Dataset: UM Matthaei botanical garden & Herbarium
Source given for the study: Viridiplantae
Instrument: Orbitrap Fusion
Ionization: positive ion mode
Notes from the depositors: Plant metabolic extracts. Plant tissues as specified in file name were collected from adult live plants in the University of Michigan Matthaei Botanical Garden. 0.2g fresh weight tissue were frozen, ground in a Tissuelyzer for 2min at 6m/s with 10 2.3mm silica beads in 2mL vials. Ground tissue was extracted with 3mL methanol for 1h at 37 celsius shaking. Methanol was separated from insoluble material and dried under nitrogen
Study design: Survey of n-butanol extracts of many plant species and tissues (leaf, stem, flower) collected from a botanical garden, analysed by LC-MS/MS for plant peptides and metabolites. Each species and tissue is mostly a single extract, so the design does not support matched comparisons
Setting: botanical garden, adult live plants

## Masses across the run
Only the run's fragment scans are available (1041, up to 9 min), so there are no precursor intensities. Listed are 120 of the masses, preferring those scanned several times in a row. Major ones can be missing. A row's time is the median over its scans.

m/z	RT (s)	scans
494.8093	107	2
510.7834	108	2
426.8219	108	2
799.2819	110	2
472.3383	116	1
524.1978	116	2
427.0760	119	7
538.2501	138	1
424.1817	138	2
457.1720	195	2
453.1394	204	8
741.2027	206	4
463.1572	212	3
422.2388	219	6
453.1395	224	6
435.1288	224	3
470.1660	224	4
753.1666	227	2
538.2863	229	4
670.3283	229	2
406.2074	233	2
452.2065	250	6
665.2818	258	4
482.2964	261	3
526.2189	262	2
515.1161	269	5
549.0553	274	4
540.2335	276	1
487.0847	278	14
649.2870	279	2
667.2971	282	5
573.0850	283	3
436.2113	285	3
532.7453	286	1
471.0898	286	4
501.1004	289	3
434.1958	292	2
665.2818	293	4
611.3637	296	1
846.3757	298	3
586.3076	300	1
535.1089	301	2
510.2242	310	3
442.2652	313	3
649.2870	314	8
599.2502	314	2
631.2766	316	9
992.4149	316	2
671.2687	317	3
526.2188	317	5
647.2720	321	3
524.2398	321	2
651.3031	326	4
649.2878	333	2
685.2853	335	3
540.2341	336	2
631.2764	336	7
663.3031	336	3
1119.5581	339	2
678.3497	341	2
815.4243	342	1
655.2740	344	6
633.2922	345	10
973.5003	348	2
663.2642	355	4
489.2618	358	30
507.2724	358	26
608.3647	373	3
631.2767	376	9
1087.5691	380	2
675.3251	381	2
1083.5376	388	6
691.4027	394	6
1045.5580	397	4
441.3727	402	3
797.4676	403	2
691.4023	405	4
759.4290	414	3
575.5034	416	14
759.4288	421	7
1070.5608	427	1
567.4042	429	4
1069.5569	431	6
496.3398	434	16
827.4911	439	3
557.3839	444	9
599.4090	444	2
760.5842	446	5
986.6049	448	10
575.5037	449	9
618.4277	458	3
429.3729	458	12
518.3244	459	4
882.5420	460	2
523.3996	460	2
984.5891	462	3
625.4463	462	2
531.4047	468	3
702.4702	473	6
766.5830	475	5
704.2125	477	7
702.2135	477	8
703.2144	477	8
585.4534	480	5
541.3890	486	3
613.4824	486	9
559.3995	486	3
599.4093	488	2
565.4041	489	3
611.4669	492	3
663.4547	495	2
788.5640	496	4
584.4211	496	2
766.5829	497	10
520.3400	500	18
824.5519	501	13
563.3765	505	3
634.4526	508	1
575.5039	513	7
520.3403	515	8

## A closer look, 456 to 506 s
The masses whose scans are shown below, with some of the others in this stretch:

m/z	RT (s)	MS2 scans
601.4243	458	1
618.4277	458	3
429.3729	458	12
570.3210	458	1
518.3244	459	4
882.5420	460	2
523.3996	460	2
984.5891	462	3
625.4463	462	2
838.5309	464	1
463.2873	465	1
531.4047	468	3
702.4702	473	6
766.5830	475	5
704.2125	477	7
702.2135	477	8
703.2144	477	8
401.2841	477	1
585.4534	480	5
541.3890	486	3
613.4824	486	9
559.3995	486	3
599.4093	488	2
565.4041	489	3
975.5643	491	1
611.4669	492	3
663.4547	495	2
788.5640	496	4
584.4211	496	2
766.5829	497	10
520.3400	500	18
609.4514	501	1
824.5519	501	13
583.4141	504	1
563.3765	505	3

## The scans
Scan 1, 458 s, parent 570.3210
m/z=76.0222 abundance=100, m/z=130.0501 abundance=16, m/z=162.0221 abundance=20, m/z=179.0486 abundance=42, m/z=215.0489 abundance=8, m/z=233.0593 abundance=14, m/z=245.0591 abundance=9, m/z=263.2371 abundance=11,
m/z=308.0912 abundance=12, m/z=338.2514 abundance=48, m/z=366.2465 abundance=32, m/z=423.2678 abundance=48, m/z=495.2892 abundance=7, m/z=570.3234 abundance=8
Likely formula C28H47N3O7S ([M+H]+, ion C28H48N3O7S+). (p = 0.72).
Chance of each structure for C28H47N3O7S [M+H]+:
  CCCCCC=CCC=CCCCCCCCC(=O)SCC(NC(=O)CCC(N)C(=O)O)C(=O)NCC(=O)O (13%)
  CCCCCC=CCC=CCCCCCCCC(=O)NC(CCC(=O)NC(CS)C(=O)NCC(=O)O)C(=O)O (in silico) (6%)
  none of these (81%)
Fragment ions:
  m/z 76.0222 C2H6NS+
  m/z 130.0501 C5H8NO3+
  m/z 162.0221 C5H8NO3S+
  m/z 233.0593 C8H13N2O4S+
  m/z 245.0591 C9H13N2O4S+
  m/z 263.2371 C18H31O+
  m/z 308.0912 C10H18N3O6S+
  m/z 338.2514 C20H36NOS+
  m/z 366.2465 C21H36NO2S+
  m/z 423.2678 C23H39N2O3S+
  m/z 495.2892 C26H43N2O5S+
  m/z 570.3234 C28H48N3O7S+ (precursor)

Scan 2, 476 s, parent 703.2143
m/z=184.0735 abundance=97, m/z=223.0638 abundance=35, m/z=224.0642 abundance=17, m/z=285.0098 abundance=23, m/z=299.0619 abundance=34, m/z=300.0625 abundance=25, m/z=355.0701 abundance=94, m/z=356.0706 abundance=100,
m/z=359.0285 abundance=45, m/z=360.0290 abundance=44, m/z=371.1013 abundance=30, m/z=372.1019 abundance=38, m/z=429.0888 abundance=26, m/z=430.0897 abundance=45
Reads as siloxane background ion. A better scan would help confirm this. (p = 0.93)

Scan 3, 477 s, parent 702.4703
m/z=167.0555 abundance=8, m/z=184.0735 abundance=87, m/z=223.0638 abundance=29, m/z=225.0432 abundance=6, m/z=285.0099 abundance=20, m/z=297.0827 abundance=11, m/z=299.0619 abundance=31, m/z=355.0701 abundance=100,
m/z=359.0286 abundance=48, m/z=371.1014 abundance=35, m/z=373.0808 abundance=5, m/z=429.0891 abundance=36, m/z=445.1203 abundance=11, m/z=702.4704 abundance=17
Best ion formula, uncertain: C37H69NO9P+.

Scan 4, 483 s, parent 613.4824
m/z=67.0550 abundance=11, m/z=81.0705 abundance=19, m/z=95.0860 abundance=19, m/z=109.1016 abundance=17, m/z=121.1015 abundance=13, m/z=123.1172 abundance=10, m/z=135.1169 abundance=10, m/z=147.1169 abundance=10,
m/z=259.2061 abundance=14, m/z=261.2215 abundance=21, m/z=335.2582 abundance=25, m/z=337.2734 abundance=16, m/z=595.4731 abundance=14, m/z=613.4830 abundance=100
Composition C39H65O5+; not identified further. (p = 1.00). Class: Glycerolipids.
Fragment ions:
  m/z 67.0550 C5H7+
  m/z 81.0705 C6H9+
  m/z 95.0860 C7H11+
  m/z 109.1016 C8H13+
  m/z 121.1015 C9H13+
  m/z 123.1172 C9H15+
  m/z 135.1169 C10H15+
  m/z 147.1169 C11H15+
  m/z 259.2061 C18H27O+
  m/z 261.2215 C18H29O+
  m/z 335.2582 C21H35O3+
  m/z 337.2734 C21H37O3+
  m/z 595.4731 C39H63O4+
  m/z 613.4830 C39H65O5+ (precursor)

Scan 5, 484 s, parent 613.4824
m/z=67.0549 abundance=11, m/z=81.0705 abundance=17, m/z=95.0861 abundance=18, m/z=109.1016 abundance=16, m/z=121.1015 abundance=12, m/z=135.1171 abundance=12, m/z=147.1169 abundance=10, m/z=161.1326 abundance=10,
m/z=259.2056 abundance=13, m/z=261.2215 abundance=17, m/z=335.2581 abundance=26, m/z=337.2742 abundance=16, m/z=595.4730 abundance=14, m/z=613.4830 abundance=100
Composition C39H65O5+; not identified further. (p = 1.00). Class: Glycerolipids.
Fragment ions:
  m/z 67.0549 C5H7+
  m/z 81.0705 C6H9+
  m/z 95.0861 C7H11+
  m/z 109.1016 C8H13+
  m/z 121.1015 C9H13+
  m/z 135.1171 C10H15+
  m/z 147.1169 C11H15+
  m/z 161.1326 C12H17+
  m/z 259.2056 C18H27O+
  m/z 261.2215 C18H29O+
  m/z 335.2581 C21H35O3+
  m/z 337.2742 C21H37O3+
  m/z 595.4730 C39H63O4+
  m/z 613.4830 C39H65O5+ (precursor)

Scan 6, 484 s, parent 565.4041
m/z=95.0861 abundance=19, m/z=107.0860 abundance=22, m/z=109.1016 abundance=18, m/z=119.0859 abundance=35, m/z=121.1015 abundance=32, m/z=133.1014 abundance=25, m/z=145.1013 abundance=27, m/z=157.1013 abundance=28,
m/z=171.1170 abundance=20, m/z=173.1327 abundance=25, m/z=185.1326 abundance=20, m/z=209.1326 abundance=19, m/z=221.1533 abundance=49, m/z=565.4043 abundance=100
Composition C40H53O2+; not identified further. (p = 0.99). Class: Prenol lipids.
Chance of each structure for C40H52O2 [M+H]+:
  Alloxanthin, CC(C#CC1=C(C)CC(O)CC1(C)C)=CC=CC(C)=CC=CC=C(C)C=CC=C(C)C#CC1=C(C)CC(O)CC1(C)C (7%)
  CC(C#CC1=C(C)C=CCC1(C)C)=CC=CC(C)=CC=CC=C(C)C=CC=C(C)C=CC12OC(CC1(C)C)CC2(C)O (in silico) (3%)
  none of these (90%)
Fragment ions:
  m/z 95.0861 C7H11+
  m/z 107.0860 C8H11+
  m/z 109.1016 C8H13+
  m/z 119.0859 C9H11+
  m/z 121.1015 C9H13+
  m/z 133.1014 C10H13+
  m/z 145.1013 C11H13+
  m/z 157.1013 C12H13+
  m/z 171.1170 C13H15+
  m/z 173.1327 C13H17+
  m/z 185.1326 C14H17+
  m/z 209.1326 C16H17+
  m/z 221.1533 C14H21O2+
  m/z 565.4043 C40H53O2+ (precursor)

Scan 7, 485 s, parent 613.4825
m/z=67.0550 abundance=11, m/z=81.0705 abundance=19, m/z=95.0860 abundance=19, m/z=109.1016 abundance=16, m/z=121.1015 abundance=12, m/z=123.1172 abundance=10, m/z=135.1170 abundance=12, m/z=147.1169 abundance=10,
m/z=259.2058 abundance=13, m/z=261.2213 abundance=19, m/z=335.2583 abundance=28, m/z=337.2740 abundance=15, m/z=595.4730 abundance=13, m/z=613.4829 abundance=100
Composition C39H65O5+; not identified further. (p = 1.00). Class: Glycerolipids.
Fragment ions:
  m/z 67.0550 C5H7+
  m/z 81.0705 C6H9+
  m/z 95.0860 C7H11+
  m/z 109.1016 C8H13+
  m/z 121.1015 C9H13+
  m/z 123.1172 C9H15+
  m/z 135.1170 C10H15+
  m/z 147.1169 C11H15+
  m/z 259.2058 C18H27O+
  m/z 261.2213 C18H29O+
  m/z 335.2583 C21H35O3+
  m/z 337.2740 C21H37O3+
  m/z 595.4730 C39H63O4+
  m/z 613.4829 C39H65O5+ (precursor)

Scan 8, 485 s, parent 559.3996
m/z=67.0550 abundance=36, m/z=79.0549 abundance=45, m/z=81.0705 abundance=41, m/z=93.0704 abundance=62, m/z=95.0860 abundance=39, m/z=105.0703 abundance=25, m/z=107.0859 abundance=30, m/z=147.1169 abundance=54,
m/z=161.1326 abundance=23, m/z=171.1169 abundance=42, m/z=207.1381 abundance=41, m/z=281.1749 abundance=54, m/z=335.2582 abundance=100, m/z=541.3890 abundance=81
Best ion formula, uncertain: C34H55O6+. (p = 0.81).
Fragment ions:
  m/z 67.0550 C5H7+
  m/z 79.0549 C6H7+
  m/z 81.0705 C6H9+
  m/z 93.0704 C7H9+
  m/z 95.0860 C7H11+
  m/z 105.0703 C8H9+
  m/z 107.0859 C8H11+
  m/z 147.1169 C11H15+
  m/z 161.1326 C12H17+
  m/z 171.1169 C13H15+
  m/z 207.1381 C13H19O2+
  m/z 281.1749 C16H25O4+
  m/z 335.2582 C21H35O3+
  m/z 541.3890 C34H53O5+

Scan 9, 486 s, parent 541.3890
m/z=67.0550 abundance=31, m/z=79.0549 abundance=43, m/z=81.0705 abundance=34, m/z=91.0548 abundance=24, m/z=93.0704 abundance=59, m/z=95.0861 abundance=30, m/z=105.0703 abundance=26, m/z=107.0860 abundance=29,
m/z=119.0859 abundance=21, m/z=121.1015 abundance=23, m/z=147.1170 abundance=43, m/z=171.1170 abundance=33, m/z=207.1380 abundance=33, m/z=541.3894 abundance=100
Composition C34H53O5+; not identified further. (p = 0.98).
Fragment ions:
  m/z 67.0550 C5H7+
  m/z 79.0549 C6H7+
  m/z 81.0705 C6H9+
  m/z 91.0548 C7H7+
  m/z 93.0704 C7H9+
  m/z 95.0861 C7H11+
  m/z 105.0703 C8H9+
  m/z 107.0860 C8H11+
  m/z 119.0859 C9H11+
  m/z 121.1015 C9H13+
  m/z 147.1170 C11H15+
  m/z 171.1170 C13H15+
  m/z 207.1380 C13H19O2+
  m/z 541.3894 C34H53O5+ (precursor)

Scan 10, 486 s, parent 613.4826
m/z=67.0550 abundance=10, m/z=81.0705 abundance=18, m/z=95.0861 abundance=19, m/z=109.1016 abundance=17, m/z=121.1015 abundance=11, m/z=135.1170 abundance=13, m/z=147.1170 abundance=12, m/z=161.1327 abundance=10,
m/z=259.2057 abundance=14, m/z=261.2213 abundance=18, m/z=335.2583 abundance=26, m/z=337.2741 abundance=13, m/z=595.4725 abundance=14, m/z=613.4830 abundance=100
Composition C39H65O5+; not identified further. (p = 1.00). Class: Glycerolipids.
Fragment ions:
  m/z 67.0550 C5H7+
  m/z 81.0705 C6H9+
  m/z 95.0861 C7H11+
  m/z 109.1016 C8H13+
  m/z 121.1015 C9H13+
  m/z 135.1170 C10H15+
  m/z 147.1170 C11H15+
  m/z 161.1327 C12H17+
  m/z 259.2057 C18H27O+
  m/z 261.2213 C18H29O+
  m/z 335.2583 C21H35O3+
  m/z 337.2741 C21H37O3+
  m/z 595.4725 C39H63O4+
  m/z 613.4830 C39H65O5+ (precursor)

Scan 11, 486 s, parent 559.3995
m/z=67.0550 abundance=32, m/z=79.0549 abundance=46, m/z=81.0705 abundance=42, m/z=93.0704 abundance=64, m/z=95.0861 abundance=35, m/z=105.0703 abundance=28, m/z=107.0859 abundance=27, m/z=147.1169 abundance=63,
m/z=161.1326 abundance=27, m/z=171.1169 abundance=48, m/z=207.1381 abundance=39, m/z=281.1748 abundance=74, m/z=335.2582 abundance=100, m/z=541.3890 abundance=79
Best ion formula, uncertain: C34H55O6+. (p = 0.81).
Fragment ions:
  m/z 67.0550 C5H7+
  m/z 79.0549 C6H7+
  m/z 81.0705 C6H9+
  m/z 93.0704 C7H9+
  m/z 95.0861 C7H11+
  m/z 105.0703 C8H9+
  m/z 107.0859 C8H11+
  m/z 147.1169 C11H15+
  m/z 161.1326 C12H17+
  m/z 171.1169 C13H15+
  m/z 207.1381 C13H19O2+
  m/z 281.1748 C16H25O4+
  m/z 335.2582 C21H35O3+
  m/z 541.3890 C34H53O5+

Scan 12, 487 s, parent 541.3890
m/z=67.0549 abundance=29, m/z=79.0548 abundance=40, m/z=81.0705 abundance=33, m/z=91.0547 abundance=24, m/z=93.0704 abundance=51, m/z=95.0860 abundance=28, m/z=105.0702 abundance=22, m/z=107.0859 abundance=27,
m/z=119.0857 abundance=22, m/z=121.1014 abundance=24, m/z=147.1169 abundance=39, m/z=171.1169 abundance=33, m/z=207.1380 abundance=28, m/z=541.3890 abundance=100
Composition C34H53O5+; not identified further. (p = 0.98).
Fragment ions:
  m/z 67.0549 C5H7+
  m/z 79.0548 C6H7+
  m/z 81.0705 C6H9+
  m/z 91.0547 C7H7+
  m/z 93.0704 C7H9+
  m/z 95.0860 C7H11+
  m/z 105.0702 C8H9+
  m/z 107.0859 C8H11+
  m/z 119.0857 C9H11+
  m/z 121.1014 C9H13+
  m/z 147.1169 C11H15+
  m/z 171.1169 C13H15+
  m/z 207.1380 C13H19O2+
  m/z 541.3890 C34H53O5+ (precursor)

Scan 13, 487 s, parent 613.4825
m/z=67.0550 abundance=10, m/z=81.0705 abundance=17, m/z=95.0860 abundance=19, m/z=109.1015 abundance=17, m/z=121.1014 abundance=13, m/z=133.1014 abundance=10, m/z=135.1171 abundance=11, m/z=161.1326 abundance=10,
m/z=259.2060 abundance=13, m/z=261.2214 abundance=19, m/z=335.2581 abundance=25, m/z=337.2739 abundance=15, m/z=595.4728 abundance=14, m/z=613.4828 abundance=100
Composition C39H65O5+; not identified further. (p = 1.00). Class: Glycerolipids.
Fragment ions:
  m/z 67.0550 C5H7+
  m/z 81.0705 C6H9+
  m/z 95.0860 C7H11+
  m/z 109.1015 C8H13+
  m/z 121.1014 C9H13+
  m/z 133.1014 C10H13+
  m/z 135.1171 C10H15+
  m/z 161.1326 C12H17+
  m/z 259.2060 C18H27O+
  m/z 261.2214 C18H29O+
  m/z 335.2581 C21H35O3+
  m/z 337.2739 C21H37O3+
  m/z 595.4728 C39H63O4+
  m/z 613.4828 C39H65O5+ (precursor)

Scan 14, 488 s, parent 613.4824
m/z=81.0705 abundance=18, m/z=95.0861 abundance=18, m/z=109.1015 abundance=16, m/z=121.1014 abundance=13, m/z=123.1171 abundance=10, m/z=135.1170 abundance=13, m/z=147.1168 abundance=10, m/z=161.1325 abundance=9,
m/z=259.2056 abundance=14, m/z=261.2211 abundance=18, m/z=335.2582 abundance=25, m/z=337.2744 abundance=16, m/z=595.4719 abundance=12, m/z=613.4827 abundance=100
Composition C39H65O5+; not identified further. (p = 1.00). Class: Glycerolipids.
Fragment ions:
  m/z 81.0705 C6H9+
  m/z 95.0861 C7H11+
  m/z 109.1015 C8H13+
  m/z 121.1014 C9H13+
  m/z 123.1171 C9H15+
  m/z 135.1170 C10H15+
  m/z 147.1168 C11H15+
  m/z 161.1325 C12H17+
  m/z 259.2056 C18H27O+
  m/z 261.2211 C18H29O+
  m/z 335.2582 C21H35O3+
  m/z 337.2744 C21H37O3+
  m/z 595.4719 C39H63O4+
  m/z 613.4827 C39H65O5+ (precursor)

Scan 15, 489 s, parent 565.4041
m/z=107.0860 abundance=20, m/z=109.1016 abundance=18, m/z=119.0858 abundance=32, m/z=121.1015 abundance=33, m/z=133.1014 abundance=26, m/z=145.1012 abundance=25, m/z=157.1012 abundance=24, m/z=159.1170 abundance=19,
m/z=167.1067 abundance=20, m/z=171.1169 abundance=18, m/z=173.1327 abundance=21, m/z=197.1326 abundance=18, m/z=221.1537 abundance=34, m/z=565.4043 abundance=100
Composition C40H53O2+; not identified further. (p = 0.99). Class: Prenol lipids.
Fragment ions:
  m/z 107.0860 C8H11+
  m/z 109.1016 C8H13+
  m/z 119.0858 C9H11+
  m/z 121.1015 C9H13+
  m/z 133.1014 C10H13+
  m/z 145.1012 C11H13+
  m/z 157.1012 C12H13+
  m/z 159.1170 C12H15+
  m/z 167.1067 C10H15O2+
  m/z 171.1169 C13H15+
  m/z 173.1327 C13H17+
  m/z 197.1326 C15H17+
  m/z 221.1537 C14H21O2+
  m/z 565.4043 C40H53O2+ (precursor)

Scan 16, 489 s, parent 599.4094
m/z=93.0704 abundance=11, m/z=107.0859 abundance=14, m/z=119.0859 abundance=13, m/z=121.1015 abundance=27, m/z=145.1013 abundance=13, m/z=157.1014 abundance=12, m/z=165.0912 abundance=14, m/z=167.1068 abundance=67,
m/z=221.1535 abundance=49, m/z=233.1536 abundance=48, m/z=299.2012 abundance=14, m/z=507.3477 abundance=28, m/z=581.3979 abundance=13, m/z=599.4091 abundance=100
Composition C40H55O4+; not identified further. (p = 0.95). Class: Prenol lipids.
Fragment ions:
  m/z 93.0704 C7H9+
  m/z 107.0859 C8H11+
  m/z 119.0859 C9H11+
  m/z 121.1015 C9H13+
  m/z 145.1013 C11H13+
  m/z 157.1014 C12H13+
  m/z 165.0912 C10H13O2+
  m/z 167.1068 C10H15O2+
  m/z 221.1535 C14H21O2+
  m/z 233.1536 C15H21O2+
  m/z 299.2012 C20H27O2+
  m/z 507.3477 C33H47O4+
  m/z 599.4091 C40H55O4+ (precursor)

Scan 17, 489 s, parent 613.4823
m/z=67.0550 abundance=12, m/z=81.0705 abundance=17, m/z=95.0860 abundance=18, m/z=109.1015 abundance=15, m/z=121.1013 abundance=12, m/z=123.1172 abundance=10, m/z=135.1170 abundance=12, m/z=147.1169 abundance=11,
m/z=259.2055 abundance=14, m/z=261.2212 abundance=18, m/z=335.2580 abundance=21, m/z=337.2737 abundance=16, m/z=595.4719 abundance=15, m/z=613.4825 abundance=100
Composition C39H65O5+; not identified further. (p = 1.00). Class: Glycerolipids.
Fragment ions:
  m/z 67.0550 C5H7+
  m/z 81.0705 C6H9+
  m/z 95.0860 C7H11+
  m/z 109.1015 C8H13+
  m/z 121.1013 C9H13+
  m/z 123.1172 C9H15+
  m/z 135.1170 C10H15+
  m/z 147.1169 C11H15+
  m/z 259.2055 C18H27O+
  m/z 261.2212 C18H29O+
  m/z 335.2580 C21H35O3+
  m/z 337.2737 C21H37O3+
  m/z 595.4719 C39H63O4+
  m/z 613.4825 C39H65O5+ (precursor)

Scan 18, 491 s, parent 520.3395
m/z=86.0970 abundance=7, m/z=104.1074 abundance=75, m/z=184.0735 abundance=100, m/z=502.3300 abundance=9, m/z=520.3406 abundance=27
LPC 18:2, C26H50NO7P, [M+H]+; lysophosphatidylcholine by its class-specific fragments.
Fragment ions:
  m/z 86.0970 C5H12N+
  m/z 104.1074 C5H14NO+
  m/z 184.0735 C5H15NO4P+
  m/z 502.3300 C26H49NO6P+
  m/z 520.3406 C26H51NO7P+ (precursor)

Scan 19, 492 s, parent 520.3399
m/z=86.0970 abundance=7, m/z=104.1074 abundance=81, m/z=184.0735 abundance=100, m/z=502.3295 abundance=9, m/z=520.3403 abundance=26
Level 3: LPC 18:2 | C26H50NO7P | [M+H]+.
Fragment ions:
  m/z 86.0970 C5H12N+
  m/z 104.1074 C5H14NO+
  m/z 184.0735 C5H15NO4P+
  m/z 502.3295 C26H49NO6P+
  m/z 520.3403 C26H51NO7P+ (precursor)

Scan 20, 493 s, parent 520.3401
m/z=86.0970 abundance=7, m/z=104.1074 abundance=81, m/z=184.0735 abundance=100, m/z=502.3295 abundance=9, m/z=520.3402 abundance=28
LPC 18:2, C26H50NO7P, [M+H]+; lysophosphatidylcholine by its class-specific fragments.
Fragment ions:
  m/z 86.0970 C5H12N+
  m/z 104.1074 C5H14NO+
  m/z 184.0735 C5H15NO4P+
  m/z 502.3295 C26H49NO6P+
  m/z 520.3402 C26H51NO7P+ (precursor)

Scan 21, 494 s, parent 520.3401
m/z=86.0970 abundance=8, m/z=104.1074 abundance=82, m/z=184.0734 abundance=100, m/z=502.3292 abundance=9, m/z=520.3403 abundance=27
Fragments are those of a lysophosphatidylcholine. Mass fits LPC 18:2, C26H50NO7P, as [M+H]+.
Fragment ions:
  m/z 86.0970 C5H12N+
  m/z 104.1074 C5H14NO+
  m/z 184.0734 C5H15NO4P+
  m/z 502.3292 C26H49NO6P+
  m/z 520.3403 C26H51NO7P+ (precursor)

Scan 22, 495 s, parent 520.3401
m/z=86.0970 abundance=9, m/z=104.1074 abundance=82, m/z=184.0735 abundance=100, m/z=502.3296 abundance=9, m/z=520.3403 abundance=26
Fragments are those of a lysophosphatidylcholine. Mass fits LPC 18:2, C26H50NO7P, as [M+H]+.
Fragment ions:
  m/z 86.0970 C5H12N+
  m/z 104.1074 C5H14NO+
  m/z 184.0735 C5H15NO4P+
  m/z 502.3296 C26H49NO6P+
  m/z 520.3403 C26H51NO7P+ (precursor)

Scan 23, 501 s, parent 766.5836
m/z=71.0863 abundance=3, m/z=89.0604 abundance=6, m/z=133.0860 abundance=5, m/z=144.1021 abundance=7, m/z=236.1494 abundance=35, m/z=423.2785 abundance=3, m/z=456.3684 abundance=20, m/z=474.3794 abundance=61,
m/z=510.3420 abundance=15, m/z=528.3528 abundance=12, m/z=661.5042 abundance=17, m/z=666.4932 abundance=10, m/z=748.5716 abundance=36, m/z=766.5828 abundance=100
By mass alone: 144.1021 C7H14NO2+, 133.0860 C6H13O3+, 89.0604 C4H9O2+.

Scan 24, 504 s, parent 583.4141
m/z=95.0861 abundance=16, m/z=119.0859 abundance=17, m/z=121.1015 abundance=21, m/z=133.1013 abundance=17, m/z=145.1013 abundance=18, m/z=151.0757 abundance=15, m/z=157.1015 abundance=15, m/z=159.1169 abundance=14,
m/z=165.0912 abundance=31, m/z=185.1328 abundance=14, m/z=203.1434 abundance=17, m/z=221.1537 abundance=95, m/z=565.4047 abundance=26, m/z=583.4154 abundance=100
Likely formula C40H54O3 ([M+H]+, ion C40H55O3+). (p = 0.80). Class: Prenol lipids.
Fragment ions:
  m/z 95.0861 C7H11+
  m/z 119.0859 C9H11+
  m/z 121.1015 C9H13+
  m/z 133.1013 C10H13+
  m/z 145.1013 C11H13+
  m/z 151.0757 C9H11O2+
  m/z 157.1015 C12H13+
  m/z 159.1169 C12H15+
  m/z 165.0912 C10H13O2+
  m/z 185.1328 C14H17+
  m/z 203.1434 C14H19O+
  m/z 221.1537 C14H21O2+
  m/z 565.4047 C40H53O2+
  m/z 583.4154 C40H55O3+ (precursor)

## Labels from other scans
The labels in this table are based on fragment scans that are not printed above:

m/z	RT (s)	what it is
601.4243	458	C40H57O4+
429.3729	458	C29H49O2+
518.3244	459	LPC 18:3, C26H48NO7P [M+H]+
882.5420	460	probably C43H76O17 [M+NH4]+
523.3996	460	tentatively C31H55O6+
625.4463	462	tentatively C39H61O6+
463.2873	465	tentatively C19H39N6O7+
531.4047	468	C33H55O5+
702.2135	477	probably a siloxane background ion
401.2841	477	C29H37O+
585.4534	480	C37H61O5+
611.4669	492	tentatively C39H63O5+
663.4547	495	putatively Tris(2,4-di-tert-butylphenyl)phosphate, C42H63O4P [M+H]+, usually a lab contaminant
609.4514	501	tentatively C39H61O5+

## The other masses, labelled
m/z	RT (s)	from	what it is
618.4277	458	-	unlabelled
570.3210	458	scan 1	probably C28H47N3O7S [M+H]+
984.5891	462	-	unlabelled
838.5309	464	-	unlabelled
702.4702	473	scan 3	tentatively C37H69NO9P+
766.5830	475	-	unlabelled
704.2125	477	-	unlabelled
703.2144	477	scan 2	probably a siloxane background ion
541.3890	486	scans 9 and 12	C34H53O5+
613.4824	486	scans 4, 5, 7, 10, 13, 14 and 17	C39H65O5+
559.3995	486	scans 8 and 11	tentatively C34H55O6+
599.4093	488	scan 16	C40H55O4+
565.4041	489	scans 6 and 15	C40H53O2+
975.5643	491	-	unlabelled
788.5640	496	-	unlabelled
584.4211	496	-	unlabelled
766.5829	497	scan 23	unlabelled
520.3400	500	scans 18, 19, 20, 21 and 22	LPC 18:2, C26H50NO7P [M+H]+
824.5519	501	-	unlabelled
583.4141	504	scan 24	probably C40H54O3 [M+H]+
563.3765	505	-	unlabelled